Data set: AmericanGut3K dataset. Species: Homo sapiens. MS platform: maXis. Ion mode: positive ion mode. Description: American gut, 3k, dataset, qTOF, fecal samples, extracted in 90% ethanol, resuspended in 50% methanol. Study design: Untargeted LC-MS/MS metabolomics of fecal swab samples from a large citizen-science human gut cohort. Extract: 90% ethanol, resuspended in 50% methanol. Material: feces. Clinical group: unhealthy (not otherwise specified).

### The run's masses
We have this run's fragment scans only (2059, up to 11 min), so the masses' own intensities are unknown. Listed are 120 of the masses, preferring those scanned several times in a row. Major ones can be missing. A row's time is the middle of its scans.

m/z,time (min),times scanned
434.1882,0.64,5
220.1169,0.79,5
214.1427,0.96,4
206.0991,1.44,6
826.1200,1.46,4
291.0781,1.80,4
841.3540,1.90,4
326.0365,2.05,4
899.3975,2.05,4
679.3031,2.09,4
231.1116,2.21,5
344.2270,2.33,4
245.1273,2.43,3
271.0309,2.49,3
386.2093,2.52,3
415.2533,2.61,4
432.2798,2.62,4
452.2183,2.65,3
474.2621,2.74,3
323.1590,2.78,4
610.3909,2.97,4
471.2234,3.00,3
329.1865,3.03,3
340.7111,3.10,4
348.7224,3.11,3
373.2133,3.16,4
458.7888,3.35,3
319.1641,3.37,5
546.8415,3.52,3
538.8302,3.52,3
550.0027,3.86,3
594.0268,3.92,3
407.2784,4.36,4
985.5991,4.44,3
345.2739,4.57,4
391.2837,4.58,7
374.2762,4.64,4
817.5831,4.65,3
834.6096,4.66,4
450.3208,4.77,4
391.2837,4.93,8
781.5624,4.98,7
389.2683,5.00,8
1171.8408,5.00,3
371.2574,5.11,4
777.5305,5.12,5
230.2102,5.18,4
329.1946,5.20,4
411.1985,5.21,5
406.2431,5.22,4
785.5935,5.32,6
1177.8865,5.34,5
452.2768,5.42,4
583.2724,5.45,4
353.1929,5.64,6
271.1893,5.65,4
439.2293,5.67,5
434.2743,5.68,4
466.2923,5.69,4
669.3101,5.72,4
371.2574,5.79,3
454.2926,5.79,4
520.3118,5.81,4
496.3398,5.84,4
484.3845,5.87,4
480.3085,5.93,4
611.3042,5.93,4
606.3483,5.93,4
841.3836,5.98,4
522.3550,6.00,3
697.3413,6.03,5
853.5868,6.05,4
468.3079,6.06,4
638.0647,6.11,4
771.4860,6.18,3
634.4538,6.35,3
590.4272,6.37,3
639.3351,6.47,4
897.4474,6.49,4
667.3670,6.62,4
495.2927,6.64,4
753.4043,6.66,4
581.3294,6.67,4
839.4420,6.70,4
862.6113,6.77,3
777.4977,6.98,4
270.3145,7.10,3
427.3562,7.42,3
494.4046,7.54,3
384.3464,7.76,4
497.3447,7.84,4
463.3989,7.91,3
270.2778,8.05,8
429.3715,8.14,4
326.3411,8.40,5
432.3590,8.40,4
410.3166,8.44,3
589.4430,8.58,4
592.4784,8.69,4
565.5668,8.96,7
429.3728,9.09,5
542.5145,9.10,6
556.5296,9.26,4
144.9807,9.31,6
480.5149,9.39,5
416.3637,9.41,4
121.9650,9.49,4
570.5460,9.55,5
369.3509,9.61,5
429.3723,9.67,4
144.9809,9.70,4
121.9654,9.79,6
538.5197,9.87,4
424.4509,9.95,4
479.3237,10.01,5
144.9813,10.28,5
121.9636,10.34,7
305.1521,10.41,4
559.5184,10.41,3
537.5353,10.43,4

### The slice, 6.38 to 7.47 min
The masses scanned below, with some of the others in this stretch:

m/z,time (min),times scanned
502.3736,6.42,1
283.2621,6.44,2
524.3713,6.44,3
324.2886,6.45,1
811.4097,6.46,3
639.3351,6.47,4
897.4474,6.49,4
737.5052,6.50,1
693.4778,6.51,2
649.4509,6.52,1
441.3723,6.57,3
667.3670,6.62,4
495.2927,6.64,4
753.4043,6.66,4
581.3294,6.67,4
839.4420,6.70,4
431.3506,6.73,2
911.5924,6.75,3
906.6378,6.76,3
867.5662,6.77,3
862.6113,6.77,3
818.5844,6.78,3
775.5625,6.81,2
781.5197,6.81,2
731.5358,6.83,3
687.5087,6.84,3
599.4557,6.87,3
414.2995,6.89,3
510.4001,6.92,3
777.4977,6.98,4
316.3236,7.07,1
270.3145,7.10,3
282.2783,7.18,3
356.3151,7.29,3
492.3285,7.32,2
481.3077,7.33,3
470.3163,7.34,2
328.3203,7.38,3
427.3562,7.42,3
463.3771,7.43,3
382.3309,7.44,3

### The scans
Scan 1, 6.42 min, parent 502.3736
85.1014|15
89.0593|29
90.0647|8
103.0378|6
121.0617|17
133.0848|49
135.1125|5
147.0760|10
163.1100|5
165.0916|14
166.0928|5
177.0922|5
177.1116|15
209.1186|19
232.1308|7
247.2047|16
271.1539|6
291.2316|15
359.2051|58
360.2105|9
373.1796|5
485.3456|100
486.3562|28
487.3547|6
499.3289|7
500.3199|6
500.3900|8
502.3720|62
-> Likely formula C27H48O7 ([M+NH4]+, ion C27H52NO7+).
Peak assignments: 85.1014: C6H13+; 103.0378: C4H7O3+; 163.1100: C11H15O+; 209.1186: C15H15N+•; 232.1308: C14H18NO2+; 247.2047: C17H27O+; 271.1539: C14H23O5+; 359.2051: C18H31O7+; 485.3456: C27H49O7+ (NH3 lost); 502.3720: C27H52NO7+ (precursor)
Ranked candidates for C27H48O7 [M+NH4]+: CCCCCCC(C)(C)c1ccc(OCCOCCOCCOCCOCCOCCO)cc1, p=0.13; CCCCCCCCCc1ccc(OCCOCCOCCOCCOCCOCCO)cc1, p=0.12; not listed, p=0.75

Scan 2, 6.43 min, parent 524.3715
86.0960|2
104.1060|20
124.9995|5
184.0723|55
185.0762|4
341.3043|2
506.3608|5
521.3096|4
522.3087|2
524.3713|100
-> Level 3: LPC 18:0 | C26H54NO7P | [M+H]+. The spectrum gives chain length, not branching or attachment site.
Peak assignments: 104.1060: C5H14NO+; 124.9995: C2H6O4P+; 184.0723: C5H15NO4P+; 506.3608: C26H53NO6P+ (H2O lost); 524.3713: C26H55NO7P+ (precursor)

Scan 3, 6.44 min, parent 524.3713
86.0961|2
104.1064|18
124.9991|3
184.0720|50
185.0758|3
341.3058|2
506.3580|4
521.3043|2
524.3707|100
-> LPC 18:0, C26H54NO7P, [M+H]+; lysophosphatidylcholine by its class-specific fragments. Branching and the place of the chain on the backbone are not determined.
Peak assignments: 86.0961: C5H12N+; 104.1064: C5H14NO+; 124.9991: C2H6O4P+; 184.0720: C5H15NO4P+; 506.3580: C26H53NO6P+ (H2O lost); 524.3707: C26H55NO7P+ (precursor)

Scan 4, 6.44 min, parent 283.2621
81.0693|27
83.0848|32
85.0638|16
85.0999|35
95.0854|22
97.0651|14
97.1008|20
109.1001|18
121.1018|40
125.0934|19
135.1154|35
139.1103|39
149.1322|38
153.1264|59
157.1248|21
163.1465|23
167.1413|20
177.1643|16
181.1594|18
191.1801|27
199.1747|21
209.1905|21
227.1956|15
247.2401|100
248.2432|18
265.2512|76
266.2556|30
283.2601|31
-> Ion formula C18H35O2+; adduct and structure open.
Peak assignments: 81.0693: C6H9+; 83.0848: C6H11+; 85.0638: C5H9O+; 85.0999: C6H13+; 95.0854: C7H11+; 97.0651: C6H9O+; 97.1008: C7H13+; 109.1001: C8H13+; 135.1154: C10H15+; 139.1103: C9H15O+; 149.1322: C11H17+; 153.1264: C10H17O+; 167.1413: C11H19O+; 247.2401: C18H31+ (2 H2O lost); 265.2512: C18H33O+ (H2O lost); 283.2601: C18H35O2+ (precursor)

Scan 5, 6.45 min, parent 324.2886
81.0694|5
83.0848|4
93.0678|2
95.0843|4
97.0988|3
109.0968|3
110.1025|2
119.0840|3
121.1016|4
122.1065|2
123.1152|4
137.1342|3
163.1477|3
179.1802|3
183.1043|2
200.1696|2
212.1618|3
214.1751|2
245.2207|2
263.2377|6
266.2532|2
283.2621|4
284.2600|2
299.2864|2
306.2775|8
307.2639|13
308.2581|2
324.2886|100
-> Ion formula C20H38NO2+; adduct and structure open.

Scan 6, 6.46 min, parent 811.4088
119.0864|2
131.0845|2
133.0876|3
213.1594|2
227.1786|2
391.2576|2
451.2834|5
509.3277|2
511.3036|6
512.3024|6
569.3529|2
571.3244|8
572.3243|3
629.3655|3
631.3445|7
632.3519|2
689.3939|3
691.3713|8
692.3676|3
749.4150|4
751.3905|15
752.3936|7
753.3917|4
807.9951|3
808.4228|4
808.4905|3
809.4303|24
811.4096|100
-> Tentative composition C39H64NaO16+. A better scan would help confirm this.

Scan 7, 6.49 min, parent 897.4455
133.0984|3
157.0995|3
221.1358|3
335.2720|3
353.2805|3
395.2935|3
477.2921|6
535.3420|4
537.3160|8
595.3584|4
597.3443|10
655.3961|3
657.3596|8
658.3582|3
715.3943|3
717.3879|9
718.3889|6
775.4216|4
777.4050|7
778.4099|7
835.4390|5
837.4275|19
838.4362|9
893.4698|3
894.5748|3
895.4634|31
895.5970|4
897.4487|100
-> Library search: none. Formula: undetermined.

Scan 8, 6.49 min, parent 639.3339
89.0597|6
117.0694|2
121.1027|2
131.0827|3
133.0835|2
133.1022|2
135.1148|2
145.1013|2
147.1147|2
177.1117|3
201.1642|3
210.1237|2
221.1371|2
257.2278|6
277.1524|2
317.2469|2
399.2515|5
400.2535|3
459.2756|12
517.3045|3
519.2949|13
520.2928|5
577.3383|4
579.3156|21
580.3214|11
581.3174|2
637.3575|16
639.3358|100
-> Tentative composition C31H52NaO12+. A better scan would help confirm this.
Peak assignments: 89.0597: C4H9O2+; 117.0694: C9H9+; 145.1013: C11H13+; 221.1371: C10H21O5+; 317.2469: C21H33O2+; 400.2535: C23H37NaO4+•; 459.2756: C20H43O11+; 519.2949: C29H43O8+; 579.3156: C31H47O10+; 639.3358: C31H52NaO12+ (precursor)

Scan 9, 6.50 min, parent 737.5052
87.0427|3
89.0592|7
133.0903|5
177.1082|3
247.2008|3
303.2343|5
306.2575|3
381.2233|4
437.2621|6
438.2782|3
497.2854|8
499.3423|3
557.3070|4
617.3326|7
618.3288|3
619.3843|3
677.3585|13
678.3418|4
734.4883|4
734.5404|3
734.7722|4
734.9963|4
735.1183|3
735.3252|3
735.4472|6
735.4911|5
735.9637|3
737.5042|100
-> Tentative composition C36H74NaO13+. This ion alone may not settle the call.

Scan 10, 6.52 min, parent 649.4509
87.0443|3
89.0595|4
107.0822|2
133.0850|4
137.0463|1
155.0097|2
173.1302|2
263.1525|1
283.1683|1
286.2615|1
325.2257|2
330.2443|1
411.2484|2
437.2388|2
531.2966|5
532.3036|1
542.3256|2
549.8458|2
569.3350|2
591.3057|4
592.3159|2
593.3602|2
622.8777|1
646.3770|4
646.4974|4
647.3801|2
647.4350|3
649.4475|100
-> Tentative composition C32H66NaO11+. A better scan would help confirm this.

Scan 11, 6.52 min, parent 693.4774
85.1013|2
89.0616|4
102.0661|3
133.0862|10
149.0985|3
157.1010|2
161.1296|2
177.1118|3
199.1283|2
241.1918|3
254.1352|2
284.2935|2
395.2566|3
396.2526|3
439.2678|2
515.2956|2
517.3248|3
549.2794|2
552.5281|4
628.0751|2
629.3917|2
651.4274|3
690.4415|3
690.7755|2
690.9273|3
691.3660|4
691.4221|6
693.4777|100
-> Tentative composition C36H69O12+. A better scan would help confirm this.

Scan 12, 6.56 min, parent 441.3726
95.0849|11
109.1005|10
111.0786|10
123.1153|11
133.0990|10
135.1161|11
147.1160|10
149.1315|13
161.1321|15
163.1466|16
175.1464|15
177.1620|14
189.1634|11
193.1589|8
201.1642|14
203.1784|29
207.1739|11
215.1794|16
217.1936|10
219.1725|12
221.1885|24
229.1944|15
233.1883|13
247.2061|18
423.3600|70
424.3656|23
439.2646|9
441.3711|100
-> [M+H]+ of C30H48O2. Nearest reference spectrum Soyaspongenol C, CC1(C)C=CC2(C)CCC3(C)C(=CCC4C5(C)CCC(O)C(C)(CO)C5CCC43C)C2C1; the fit is partial, so an isomer is as likely.
Peak assignments: 95.0849: C7H11+; 109.1005: C8H13+; 111.0786: C7H11O+; 123.1153: C9H15+; 135.1161: C10H15+; 147.1160: C11H15+; 149.1315: C11H17+; 161.1321: C12H17+; 163.1466: C12H19+; 175.1464: C13H19+; 177.1620: C13H21+; 189.1634: C14H21+; 203.1784: C15H23+; 215.1794: C16H23+; 217.1936: C16H25+; 219.1725: C15H23O+; 221.1885: C15H25O+; 229.1944: C17H25+; 233.1883: C16H25O+; 423.3600: C30H47O+ (H2O lost); 441.3711: C30H49O2+ (precursor)

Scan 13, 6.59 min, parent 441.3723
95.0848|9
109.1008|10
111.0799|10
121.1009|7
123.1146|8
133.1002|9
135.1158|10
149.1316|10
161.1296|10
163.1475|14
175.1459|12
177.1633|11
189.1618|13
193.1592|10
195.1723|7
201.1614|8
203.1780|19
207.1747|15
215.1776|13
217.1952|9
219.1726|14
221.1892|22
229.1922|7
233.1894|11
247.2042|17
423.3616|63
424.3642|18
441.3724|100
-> Ion formula C30H49O2+; adduct and structure open.
Peak assignments: 95.0848: C7H11+; 109.1008: C8H13+; 111.0799: C7H11O+; 121.1009: C9H13+; 133.1002: C10H13+; 135.1158: C10H15+; 149.1316: C11H17+; 163.1475: C12H19+; 175.1459: C13H19+; 177.1633: C13H21+; 189.1618: C14H21+; 195.1723: C13H23O+; 201.1614: C15H21+; 203.1780: C15H23+; 207.1747: C14H23O+; 215.1776: C16H23+; 217.1952: C16H25+; 219.1726: C15H23O+; 221.1892: C15H25O+; 229.1922: C17H25+; 233.1894: C16H25O+; 247.2042: C17H27O+; 423.3616: C30H47O+ (H2O lost); 441.3724: C30H49O2+ (precursor)

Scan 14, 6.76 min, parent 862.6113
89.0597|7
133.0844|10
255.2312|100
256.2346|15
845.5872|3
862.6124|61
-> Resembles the [M+NH4]+ spectrum of *OCC(COP(=O)(O)OCC(CO)O*)O* with * = 3 chains, 42:2 in total (m/z 890.6481); the precursor differs by -C2H4. So [M+NH4]+ of C46H85O11P. Suggests C2H4 fewer (chain two carbons shorter). The formula is firmer than the structure.
Peak assignments: 255.2312: C16H31O2+; 862.6124: C46H89NO11P+ (precursor)

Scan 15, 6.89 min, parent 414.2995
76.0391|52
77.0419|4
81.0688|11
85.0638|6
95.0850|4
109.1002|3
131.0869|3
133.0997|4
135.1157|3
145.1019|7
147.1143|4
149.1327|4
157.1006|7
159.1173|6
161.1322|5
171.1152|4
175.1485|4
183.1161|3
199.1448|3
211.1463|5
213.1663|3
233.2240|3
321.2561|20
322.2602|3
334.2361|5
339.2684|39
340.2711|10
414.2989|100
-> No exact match. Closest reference: Val-HDCA, CC(C)C(NC(=O)CCC(C)C1CCC2C3CC(O)C4CC(O)CCC4(C)C3CCC12C)C(=O)O ([M+H-2H2O]+ 456.3472), shifted by -42.0470 (-C3H6). Ion formula C26H40NO3+. Treat the relationship as a lead only.
Peak assignments: 76.0391: C2H6NO2+; 81.0688: C6H9+; 85.0638: C5H9O+; 95.0850: C7H11+; 109.1002: C8H13+; 133.0997: C10H13+; 135.1157: C10H15+; 149.1327: C11H17+; 157.1006: C12H13+; 161.1322: C12H17+; 171.1152: C13H15+; 183.1161: C14H15+; 211.1463: C16H19+; 321.2561: C24H33+ (C2H7NO3 lost); 339.2684: C24H35O+ (C2H5NO2 lost); 414.2989: C26H40NO3+ (precursor)

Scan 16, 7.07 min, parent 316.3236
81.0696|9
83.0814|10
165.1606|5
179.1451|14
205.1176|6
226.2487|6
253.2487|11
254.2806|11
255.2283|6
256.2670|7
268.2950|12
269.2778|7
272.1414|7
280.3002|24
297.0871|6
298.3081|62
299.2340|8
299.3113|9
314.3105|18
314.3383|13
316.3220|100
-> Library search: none. Formula: undetermined. Neutral losses: 2 H2O to 280.3002. By mass alone: 81.0696 C6H9+.

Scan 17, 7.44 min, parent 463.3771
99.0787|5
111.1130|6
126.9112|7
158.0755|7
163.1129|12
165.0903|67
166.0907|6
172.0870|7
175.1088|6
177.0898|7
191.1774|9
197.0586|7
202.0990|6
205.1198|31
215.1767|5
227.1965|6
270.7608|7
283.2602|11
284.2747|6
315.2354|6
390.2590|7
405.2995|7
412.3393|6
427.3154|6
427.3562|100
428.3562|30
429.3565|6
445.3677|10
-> Ion formula C29H51O4+; adduct and structure open.
Peak assignments: 99.0787: C6H11O+; 165.0903: C10H13O2+; 177.0898: C11H13O2+; 191.1774: C14H23+; 205.1198: C13H17O2+; 215.1767: C16H23+; 283.2602: C18H35O2+; 405.2995: C25H41O4+ (C4H10 lost); 427.3562: C29H47O2+ (2 H2O lost); 445.3677: C29H49O3+ (H2O lost)

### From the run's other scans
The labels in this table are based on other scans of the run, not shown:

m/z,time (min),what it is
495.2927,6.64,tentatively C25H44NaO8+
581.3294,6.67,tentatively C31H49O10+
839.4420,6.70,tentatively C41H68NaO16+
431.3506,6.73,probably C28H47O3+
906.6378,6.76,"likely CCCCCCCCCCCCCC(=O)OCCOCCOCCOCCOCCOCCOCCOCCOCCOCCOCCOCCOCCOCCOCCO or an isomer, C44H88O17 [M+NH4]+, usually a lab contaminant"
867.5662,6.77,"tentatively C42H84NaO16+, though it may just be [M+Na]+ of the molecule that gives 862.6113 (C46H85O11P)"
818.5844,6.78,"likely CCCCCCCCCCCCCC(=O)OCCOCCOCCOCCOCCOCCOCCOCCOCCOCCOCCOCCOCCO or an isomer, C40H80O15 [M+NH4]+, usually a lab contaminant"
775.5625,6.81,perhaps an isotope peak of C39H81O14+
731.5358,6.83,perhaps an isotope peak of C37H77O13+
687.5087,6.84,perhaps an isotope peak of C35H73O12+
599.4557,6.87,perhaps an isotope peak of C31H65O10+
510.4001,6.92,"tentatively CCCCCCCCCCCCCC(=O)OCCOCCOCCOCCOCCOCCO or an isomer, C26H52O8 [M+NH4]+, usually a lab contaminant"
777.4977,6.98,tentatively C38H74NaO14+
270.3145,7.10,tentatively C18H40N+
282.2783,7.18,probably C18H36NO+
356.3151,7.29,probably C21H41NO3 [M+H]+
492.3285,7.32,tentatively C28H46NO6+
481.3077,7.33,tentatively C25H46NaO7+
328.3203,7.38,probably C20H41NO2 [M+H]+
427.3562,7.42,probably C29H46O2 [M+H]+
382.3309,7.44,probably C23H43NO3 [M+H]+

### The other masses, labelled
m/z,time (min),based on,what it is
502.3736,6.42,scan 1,"probably C27H48O7 [M+NH4]+, in a PEG-type series, so probably a contaminant"
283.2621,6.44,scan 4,C18H35O2+
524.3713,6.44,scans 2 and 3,"LPC 18:0, C26H54NO7P [M+H]+"
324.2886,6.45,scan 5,probably C20H38NO2+
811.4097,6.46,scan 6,tentatively C39H64NaO16+
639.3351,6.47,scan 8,tentatively C31H52NaO12+
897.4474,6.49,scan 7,unknown
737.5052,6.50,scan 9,tentatively C36H74NaO13+
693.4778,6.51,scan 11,tentatively C36H69O12+
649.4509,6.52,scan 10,tentatively C32H66NaO11+
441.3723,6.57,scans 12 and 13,"tentatively Soyaspongenol C or an isomer, C30H48O2 [M+H]+"
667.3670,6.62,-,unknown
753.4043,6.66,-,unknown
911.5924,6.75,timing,"probably [M+Na]+ of the molecule that gives 906.6378 (C44H88O17), usually a lab contaminant"
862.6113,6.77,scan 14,probably C46H85O11P [M+NH4]+
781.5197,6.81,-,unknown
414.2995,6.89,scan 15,C26H40NO3+
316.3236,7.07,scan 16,unknown
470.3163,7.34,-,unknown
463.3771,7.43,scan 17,C29H51O4+

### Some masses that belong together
- At 6.76 min, 2 masses probably come from one molecule, likely CCCCCCCCCCCCCC(=O)OCCOCCOCCOCCOCCOCCOCCOCCOCCOCCOCCOCCOCCOCCOCCO or an isomer (C44H88O17), usually a lab contaminant: 906.6378 [M+NH4]+ and 911.5924 [M+Na]+.